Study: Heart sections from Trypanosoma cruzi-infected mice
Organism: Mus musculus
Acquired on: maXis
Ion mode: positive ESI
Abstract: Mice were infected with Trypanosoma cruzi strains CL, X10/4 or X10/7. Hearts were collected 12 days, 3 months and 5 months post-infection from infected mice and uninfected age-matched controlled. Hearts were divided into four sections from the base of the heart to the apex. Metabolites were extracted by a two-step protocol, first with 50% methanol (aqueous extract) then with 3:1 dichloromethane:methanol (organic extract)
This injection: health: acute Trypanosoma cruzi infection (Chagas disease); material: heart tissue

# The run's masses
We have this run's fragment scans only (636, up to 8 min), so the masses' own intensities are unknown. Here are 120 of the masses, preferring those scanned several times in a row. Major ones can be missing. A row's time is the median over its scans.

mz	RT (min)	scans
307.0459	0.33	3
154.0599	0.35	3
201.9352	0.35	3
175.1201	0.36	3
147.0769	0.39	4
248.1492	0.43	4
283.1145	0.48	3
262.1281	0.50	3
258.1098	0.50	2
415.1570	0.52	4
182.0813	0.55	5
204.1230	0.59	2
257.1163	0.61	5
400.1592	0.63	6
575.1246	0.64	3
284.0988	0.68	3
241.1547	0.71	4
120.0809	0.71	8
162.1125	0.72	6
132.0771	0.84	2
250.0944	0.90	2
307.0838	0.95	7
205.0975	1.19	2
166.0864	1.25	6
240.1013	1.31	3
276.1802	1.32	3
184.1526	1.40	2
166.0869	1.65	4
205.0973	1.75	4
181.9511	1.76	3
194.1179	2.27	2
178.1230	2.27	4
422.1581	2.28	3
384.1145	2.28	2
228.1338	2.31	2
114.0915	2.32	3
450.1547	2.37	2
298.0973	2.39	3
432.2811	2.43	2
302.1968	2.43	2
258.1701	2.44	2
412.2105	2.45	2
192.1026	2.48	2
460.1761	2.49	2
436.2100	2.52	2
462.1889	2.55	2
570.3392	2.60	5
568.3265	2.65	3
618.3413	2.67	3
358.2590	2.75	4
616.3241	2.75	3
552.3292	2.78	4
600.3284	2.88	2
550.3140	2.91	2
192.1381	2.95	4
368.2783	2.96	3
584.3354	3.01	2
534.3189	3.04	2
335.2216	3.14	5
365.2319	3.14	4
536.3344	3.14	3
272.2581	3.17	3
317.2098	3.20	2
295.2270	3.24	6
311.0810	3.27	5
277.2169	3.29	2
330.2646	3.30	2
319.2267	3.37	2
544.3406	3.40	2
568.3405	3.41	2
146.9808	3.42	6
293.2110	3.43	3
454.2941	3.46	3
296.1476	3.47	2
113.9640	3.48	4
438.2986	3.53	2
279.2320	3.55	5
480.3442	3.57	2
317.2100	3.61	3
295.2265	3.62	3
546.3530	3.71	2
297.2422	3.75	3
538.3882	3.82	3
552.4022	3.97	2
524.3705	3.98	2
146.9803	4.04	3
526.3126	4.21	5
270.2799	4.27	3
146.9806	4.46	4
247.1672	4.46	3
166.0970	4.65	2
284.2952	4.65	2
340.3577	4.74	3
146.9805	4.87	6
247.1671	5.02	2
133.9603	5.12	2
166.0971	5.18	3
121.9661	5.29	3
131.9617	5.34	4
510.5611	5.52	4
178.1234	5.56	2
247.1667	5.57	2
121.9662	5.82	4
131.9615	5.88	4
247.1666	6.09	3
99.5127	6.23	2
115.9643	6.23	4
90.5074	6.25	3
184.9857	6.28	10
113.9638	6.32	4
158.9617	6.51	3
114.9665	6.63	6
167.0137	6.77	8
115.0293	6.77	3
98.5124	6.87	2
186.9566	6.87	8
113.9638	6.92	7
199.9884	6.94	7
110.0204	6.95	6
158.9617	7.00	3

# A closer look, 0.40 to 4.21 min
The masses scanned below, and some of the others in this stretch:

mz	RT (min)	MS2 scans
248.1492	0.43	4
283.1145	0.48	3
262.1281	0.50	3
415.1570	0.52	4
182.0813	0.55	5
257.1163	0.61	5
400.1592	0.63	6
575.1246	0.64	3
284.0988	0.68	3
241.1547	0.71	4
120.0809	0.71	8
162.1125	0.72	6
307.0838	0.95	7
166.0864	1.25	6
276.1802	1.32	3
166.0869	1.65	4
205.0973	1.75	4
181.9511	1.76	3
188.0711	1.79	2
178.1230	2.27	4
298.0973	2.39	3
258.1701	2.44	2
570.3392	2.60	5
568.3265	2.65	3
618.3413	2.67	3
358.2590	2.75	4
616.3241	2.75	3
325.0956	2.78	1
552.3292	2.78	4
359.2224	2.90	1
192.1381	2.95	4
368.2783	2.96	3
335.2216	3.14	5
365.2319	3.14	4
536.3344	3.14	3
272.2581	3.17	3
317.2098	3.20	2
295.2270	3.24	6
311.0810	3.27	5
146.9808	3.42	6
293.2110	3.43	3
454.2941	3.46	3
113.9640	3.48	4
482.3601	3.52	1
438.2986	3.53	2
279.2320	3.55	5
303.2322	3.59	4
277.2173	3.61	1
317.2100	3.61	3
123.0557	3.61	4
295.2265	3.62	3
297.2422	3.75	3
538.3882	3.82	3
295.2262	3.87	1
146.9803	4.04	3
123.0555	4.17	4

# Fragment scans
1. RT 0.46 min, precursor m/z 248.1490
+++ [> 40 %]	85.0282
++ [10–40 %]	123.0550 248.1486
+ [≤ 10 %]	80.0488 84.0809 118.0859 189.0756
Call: Composition C11H22NO5+; not identified further. Estimated probability 1.00. Class: Fatty Acyls.
Fragment ions:
- m/z 80.0488 C5H6N+
- m/z 84.0809 C5H10N+ (loss of C6H12O5)
- m/z 85.0282 C4H5O2+ (loss of C7H17NO3)
- m/z 118.0859 C5H12NO2+ (loss of C6H10O3)
- m/z 189.0756 C8H13O5+ (loss of C3H9N)
- m/z 248.1486 C11H22NO5+ precursor

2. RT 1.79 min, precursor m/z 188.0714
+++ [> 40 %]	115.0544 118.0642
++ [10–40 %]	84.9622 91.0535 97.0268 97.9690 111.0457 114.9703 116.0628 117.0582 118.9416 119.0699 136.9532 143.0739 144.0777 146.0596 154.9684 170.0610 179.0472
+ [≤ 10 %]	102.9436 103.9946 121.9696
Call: Composition C11H10NO2+; not identified further. Estimated probability 0.98.
Fragment ions:
- m/z 91.0535 C7H7+ (loss of C4H3NO2)
- m/z 115.0544 C9H7+ (loss of C2H3NO2)
- m/z 116.0628 C9H8+•
- m/z 118.0642 C8H8N+ (loss of C3H2O2)
- m/z 143.0739 C10H9N+•
- m/z 146.0596 C9H8NO+ (loss of C2H2O)
- m/z 170.0610 C11H8NO+ (loss of H2O)

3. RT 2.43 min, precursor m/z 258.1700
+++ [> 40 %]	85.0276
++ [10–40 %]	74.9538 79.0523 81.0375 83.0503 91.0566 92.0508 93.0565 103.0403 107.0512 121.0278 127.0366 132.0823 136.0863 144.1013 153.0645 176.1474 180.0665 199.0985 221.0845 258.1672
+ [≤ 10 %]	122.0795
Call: Level 3: CAR 6:1 | C13H23NO4 | [M+H]+.
Fragment ions:
- m/z 85.0276 C4H5O2+ (loss of C9H19NO2)
- m/z 93.0565 C6H7N+•
- m/z 121.0278 C7H5O2+
- m/z 144.1013 C7H14NO2+ (loss of C6H10O2)
- m/z 258.1672 C13H24NO4+ precursor

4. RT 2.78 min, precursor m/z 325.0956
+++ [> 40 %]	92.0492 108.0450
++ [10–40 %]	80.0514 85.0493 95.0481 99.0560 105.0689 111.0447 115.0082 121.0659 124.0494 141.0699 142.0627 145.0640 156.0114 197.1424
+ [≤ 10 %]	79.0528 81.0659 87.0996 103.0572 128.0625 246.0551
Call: Ion C13H17N4O4S+, likely [M+H]+ of C13H16N4O4S; structure open. Estimated probability 0.92. Class: Benzene and substituted derivatives.
Fragment ions:
- m/z 92.0492 C6H6N+
- m/z 95.0481 C4H5N3+•
- m/z 99.0560 C4H7N2O+
- m/z 103.0572 C5H11S+
- m/z 105.0689 C8H9+
- m/z 108.0450 C6H6NO+
- m/z 111.0447 C6H7O2+
- m/z 121.0659 C8H9O+
- m/z 141.0699 C11H9+ (loss of C2H8N4O4S)
- m/z 145.0640 C10H9O+ (loss of C3H8N4O3S)
- m/z 156.0114 C6H6NO2S+ (loss of C7H11N3O2)
- m/z 246.0551 C8H12N3O4S+ (loss of C5H5N)
Possible structures for C13H16N4O4S [M+H]+ (probability):
- CCOc1ncnc(NS(=O)(=O)c2ccc(N)cc2)c1OC: 10%
- not listed: 90%

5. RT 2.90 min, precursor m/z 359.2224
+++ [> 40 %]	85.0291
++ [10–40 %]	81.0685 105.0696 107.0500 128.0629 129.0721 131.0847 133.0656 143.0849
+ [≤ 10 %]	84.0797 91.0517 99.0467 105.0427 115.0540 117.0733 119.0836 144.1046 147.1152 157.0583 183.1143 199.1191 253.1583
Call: Composition C22H31O4+; not identified further. Estimated probability 0.98.
Fragment ions:
- m/z 85.0291 C4H5O2+
- m/z 105.0696 C8H9+
- m/z 107.0500 C7H7O+
- m/z 115.0540 C9H7+
- m/z 128.0629 C10H8+•
- m/z 131.0847 C10H11+
- m/z 133.0656 C9H9O+
- m/z 143.0849 C11H11+
- m/z 253.1583 C18H21O+ (loss of C4H10O3)

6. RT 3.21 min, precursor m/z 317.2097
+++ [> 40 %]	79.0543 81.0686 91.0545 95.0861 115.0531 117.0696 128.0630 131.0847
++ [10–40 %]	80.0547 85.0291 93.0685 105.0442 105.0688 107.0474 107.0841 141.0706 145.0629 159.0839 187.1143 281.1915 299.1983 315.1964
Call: Composition C18H30NaO3+; not identified further. This ion alone may not settle the call. Estimated probability 0.97.
Fragment ions:
- m/z 79.0543 C6H7+
- m/z 85.0291 C4H5O2+
- m/z 91.0545 C7H7+
- m/z 95.0861 C7H11+
- m/z 107.0474 C5H8NaO+
- m/z 117.0696 C9H9+
- m/z 128.0630 C10H8+•
- m/z 131.0847 C10H11+
- m/z 141.0706 C11H9+
- m/z 145.0629 C8H10NaO+ (loss of C10H20O2)
- m/z 299.1983 C18H28NaO2+ (loss of H2O)

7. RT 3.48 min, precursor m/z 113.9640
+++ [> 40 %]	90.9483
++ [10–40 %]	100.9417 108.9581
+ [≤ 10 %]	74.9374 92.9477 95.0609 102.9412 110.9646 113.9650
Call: Reads as inorganic or metal-containing ion. Estimated probability 0.80.

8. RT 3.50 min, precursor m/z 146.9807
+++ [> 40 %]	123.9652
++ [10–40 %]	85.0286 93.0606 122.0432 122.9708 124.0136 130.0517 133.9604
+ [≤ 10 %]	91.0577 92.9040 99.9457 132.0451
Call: Reads as inorganic or metal-containing ion. This scan alone may not settle the call. Estimated probability 0.77.

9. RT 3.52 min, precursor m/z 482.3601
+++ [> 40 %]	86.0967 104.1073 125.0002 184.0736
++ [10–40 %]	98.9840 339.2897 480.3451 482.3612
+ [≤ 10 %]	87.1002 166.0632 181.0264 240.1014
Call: C24H52NO6P, [M+H]+: LPC O-16:0 or an isomer (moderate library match). Belongs to ether lysophosphatidylcholine.
Fragment ions:
- m/z 86.0967 C5H12N+
- m/z 98.9840 H4O4P+
- m/z 104.1073 C5H14NO+
- m/z 125.0002 C2H6O4P+
- m/z 166.0632 C5H13NO3P+
- m/z 184.0736 C5H15NO4P+
- m/z 482.3612 C24H53NO6P+ precursor

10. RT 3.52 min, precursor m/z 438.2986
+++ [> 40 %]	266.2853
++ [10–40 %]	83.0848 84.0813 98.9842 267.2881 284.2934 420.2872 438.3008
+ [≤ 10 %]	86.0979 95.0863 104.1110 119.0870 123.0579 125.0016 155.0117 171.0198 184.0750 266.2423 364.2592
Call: Likely the lipid LPE O-16:1 (C21H44NO6P, [M+H]+). Estimated probability 0.84.
Fragment ions:
- m/z 83.0848 C6H11+
- m/z 84.0813 C5H10N+
- m/z 95.0863 C7H11+
- m/z 98.9842 H4O4P+
- m/z 171.0198 C7H8O3P+
- m/z 266.2853 C18H36N+ (loss of C3H9O6P)
- m/z 284.2934 C18H38NO+ (loss of C3H7O5P)
- m/z 364.2592 C18H39NO4P+ (loss of C3H6O2)
- m/z 420.2872 C21H43NO5P+ (loss of H2O)
- m/z 438.3008 C21H45NO6P+ precursor

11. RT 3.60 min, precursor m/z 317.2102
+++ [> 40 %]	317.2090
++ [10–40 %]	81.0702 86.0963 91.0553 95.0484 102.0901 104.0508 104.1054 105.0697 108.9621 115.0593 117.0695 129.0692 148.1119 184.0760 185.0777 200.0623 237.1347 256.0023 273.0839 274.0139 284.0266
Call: Small ions: 117.0695 C9H9+, 105.0697 C8H9+, 91.0553 C7H7+, 86.0963 C5H12N+, 81.0702 C6H9+. Often a marker: 91.0553 (benzyl or tropylium); isomers are possible. No confident formula. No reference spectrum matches.

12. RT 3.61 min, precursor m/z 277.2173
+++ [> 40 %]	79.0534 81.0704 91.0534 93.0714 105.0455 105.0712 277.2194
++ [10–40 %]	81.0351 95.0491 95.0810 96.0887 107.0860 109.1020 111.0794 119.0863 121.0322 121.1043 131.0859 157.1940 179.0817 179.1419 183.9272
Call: Small ions: 131.0859 C10H11+, 119.0863 C9H11+, 109.1020 C8H13+, 107.0860 C8H11+, 81.0704 C6H9+. No confident formula. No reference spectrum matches.

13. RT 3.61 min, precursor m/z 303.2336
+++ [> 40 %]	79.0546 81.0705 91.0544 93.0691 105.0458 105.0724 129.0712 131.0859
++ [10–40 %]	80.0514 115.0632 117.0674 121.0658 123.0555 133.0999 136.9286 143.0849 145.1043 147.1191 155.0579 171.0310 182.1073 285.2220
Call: Composition C20H31O2+; not identified further. Some main peaks are unassigned, so the spectrum may be mixed.

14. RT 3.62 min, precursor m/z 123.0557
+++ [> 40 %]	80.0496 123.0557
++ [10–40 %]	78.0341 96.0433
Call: Likely Nicotinamide, NC(=O)c1cccnc1 (C6H6N2O, [M+H]+). Estimated probability 0.90. Class: Pyridines and derivatives.
Fragment ions:
- m/z 78.0341 C5H4N+ (loss of CH3NO)
- m/z 80.0496 C5H6N+ (loss of HNCO)
- m/z 123.0557 C6H7N2O+ precursor
Possible structures for C6H6N2O [M+H]+ (probability):
- Nicotinamide, NC(=O)c1cccnc1: 90%
- not listed: 10%

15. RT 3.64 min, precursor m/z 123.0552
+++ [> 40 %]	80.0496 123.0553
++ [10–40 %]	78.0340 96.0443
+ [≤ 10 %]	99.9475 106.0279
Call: Likely Nicotinamide, NC(=O)c1cccnc1 (C6H6N2O, [M+H]+). Estimated probability 0.89. Class: Pyridines and derivatives.
Fragment ions:
- m/z 78.0340 C5H4N+ (loss of CH3NO)
- m/z 80.0496 C5H6N+ (loss of HNCO)
- m/z 96.0443 C5H6NO+ (loss of HCN)
- m/z 106.0279 C6H4NO+ (loss of NH3)
- m/z 123.0553 C6H7N2O+ precursor
Possible structures for C6H6N2O [M+H]+ (probability):
- Nicotinamide, NC(=O)c1cccnc1: 89%
- not listed: 11%

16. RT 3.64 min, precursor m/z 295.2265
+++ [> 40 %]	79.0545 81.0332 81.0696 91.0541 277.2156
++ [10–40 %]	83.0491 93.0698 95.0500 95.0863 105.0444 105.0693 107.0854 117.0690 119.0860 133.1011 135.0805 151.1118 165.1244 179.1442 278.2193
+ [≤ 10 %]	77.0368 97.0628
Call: A weak lead: FA 18:3;O, C18H30O3, [M+H]+. This scan alone may not settle the call. Estimated probability 0.52.
Fragment ions:
- m/z 79.0545 C6H7+
- m/z 81.0332 C5H5O+
- m/z 81.0696 C6H9+
- m/z 83.0491 C5H7O+
- m/z 91.0541 C7H7+
- m/z 93.0698 C7H9+
- m/z 95.0500 C6H7O+
- m/z 95.0863 C7H11+
- m/z 105.0693 C8H9+ (loss of C10H22O3)
- m/z 107.0854 C8H11+ (loss of C10H20O3)
- m/z 117.0690 C9H9+
- m/z 119.0860 C9H11+ (loss of C9H20O3)
- m/z 133.1011 C10H13+ (loss of C8H18O3)
- m/z 135.0805 C9H11O+ (loss of C9H20O2)
- m/z 151.1118 C10H15O+ (loss of C8H16O2)
- m/z 179.1442 C12H19O+ (loss of C6H12O2)
- m/z 277.2156 C18H29O2+ (loss of H2O)

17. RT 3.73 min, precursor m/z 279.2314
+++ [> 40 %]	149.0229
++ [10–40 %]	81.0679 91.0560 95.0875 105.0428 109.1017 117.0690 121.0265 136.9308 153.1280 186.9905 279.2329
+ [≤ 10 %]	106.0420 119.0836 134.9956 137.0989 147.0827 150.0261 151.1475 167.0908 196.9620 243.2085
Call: Ion formula probably C18H31O2+. Some main peaks are unassigned, so the spectrum may be mixed.

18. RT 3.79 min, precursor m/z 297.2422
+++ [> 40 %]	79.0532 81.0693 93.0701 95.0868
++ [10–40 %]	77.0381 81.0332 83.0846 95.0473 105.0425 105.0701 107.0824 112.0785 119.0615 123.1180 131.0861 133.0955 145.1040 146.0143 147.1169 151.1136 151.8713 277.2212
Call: Composition C18H33O3+; not identified further.

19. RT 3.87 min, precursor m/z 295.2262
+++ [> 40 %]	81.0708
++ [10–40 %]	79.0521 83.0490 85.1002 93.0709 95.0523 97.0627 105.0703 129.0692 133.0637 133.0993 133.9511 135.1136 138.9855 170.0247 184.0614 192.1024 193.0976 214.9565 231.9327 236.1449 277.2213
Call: Composition C18H31O3+; not identified further. Some main peaks are unassigned, so the spectrum may be mixed.

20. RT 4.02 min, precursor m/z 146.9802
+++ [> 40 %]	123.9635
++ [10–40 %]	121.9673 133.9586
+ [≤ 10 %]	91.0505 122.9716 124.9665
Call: Reads as inorganic or metal-containing ion. Estimated probability 0.80.

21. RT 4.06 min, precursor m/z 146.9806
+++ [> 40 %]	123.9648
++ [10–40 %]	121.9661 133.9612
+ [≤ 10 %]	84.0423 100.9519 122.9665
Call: Reads as inorganic or metal-containing ion. Estimated probability 0.80.

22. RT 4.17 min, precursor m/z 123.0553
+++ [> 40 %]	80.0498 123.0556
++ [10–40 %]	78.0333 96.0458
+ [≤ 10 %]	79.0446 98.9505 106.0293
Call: Likely Nicotinamide, NC(=O)c1cccnc1 (C6H6N2O, [M+H]+). Estimated probability 0.89. Class: Pyridines and derivatives. This scan alone may not settle the call.
Fragment ions:
- m/z 78.0333 C5H4N+ (loss of CH3NO)
- m/z 80.0498 C5H6N+ (loss of HNCO)
- m/z 106.0293 C6H4NO+ (loss of NH3)
- m/z 123.0556 C6H7N2O+ precursor
Possible structures for C6H6N2O [M+H]+ (probability):
- Nicotinamide, NC(=O)c1cccnc1: 89%
- not listed: 11%

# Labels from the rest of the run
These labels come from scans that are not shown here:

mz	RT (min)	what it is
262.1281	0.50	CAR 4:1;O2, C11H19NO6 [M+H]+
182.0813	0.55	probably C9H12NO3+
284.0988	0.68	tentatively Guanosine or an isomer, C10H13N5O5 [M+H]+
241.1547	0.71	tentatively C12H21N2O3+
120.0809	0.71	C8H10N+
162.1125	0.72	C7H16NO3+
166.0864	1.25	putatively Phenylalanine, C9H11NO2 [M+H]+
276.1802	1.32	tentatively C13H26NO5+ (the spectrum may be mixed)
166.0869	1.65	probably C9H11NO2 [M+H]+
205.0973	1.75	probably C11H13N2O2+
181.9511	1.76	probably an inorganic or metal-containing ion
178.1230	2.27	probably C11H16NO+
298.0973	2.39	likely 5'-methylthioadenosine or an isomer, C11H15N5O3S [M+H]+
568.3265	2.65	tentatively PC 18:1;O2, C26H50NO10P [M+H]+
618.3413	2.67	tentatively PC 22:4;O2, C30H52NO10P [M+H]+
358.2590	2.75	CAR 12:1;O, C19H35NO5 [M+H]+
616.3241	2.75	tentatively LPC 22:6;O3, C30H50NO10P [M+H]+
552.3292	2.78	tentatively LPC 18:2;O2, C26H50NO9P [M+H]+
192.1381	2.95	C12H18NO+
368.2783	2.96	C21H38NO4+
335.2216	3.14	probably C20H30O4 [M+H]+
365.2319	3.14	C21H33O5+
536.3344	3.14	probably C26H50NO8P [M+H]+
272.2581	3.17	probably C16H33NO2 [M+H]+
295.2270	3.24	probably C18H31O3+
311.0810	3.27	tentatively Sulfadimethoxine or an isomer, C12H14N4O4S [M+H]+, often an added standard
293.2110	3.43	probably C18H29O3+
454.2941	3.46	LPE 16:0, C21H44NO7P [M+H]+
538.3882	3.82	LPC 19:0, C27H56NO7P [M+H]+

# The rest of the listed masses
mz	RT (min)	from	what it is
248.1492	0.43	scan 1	C11H22NO5+
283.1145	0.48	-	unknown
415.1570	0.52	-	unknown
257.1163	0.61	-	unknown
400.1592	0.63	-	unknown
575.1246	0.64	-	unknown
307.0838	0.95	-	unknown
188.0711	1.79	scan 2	C11H10NO2+
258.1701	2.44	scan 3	CAR 6:1, C13H23NO4 [M+H]+
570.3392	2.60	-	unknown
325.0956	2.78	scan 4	probably C13H16N4O4S [M+H]+
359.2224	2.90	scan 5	C22H31O4+
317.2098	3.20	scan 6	probably C18H30NaO3+
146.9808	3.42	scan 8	probably an inorganic or metal-containing ion
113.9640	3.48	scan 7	probably an inorganic or metal-containing ion
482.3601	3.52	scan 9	tentatively LPC O-16:0 or an isomer, C24H52NO6P [M+H]+
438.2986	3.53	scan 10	likely LPE O-16:1, C21H44NO6P [M+H]+
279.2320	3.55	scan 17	tentatively C18H31O2+ (the spectrum may be mixed)
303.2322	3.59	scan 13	probably C20H31O2+ (the spectrum may be mixed)
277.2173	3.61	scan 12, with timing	probably [M+H-H2O]+ of the molecule that gives 295.2265 (tentatively FA 18:3;O)
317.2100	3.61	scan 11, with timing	probably [M+Na]+ of the molecule that gives 295.2265 (tentatively FA 18:3;O)
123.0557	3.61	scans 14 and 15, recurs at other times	likely Nicotinamide, C6H6N2O [M+H]+ (perhaps background, or a peak's tail)
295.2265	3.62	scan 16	tentatively FA 18:3;O, C18H30O3 [M+H]+
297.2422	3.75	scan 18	probably C18H33O3+
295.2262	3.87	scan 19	probably C18H31O3+ (the spectrum may be mixed)
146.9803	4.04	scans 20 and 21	probably an inorganic or metal-containing ion
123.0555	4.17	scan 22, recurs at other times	likely Nicotinamide, C6H6N2O [M+H]+ (perhaps background, or a peak's tail)

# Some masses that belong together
- At 3.62 min, 3 masses probably come from one molecule, tentatively FA 18:3;O (C18H30O3): 295.2265 [M+H]+, 317.2100 [M+Na]+ and 277.2173 [M+H-H2O]+.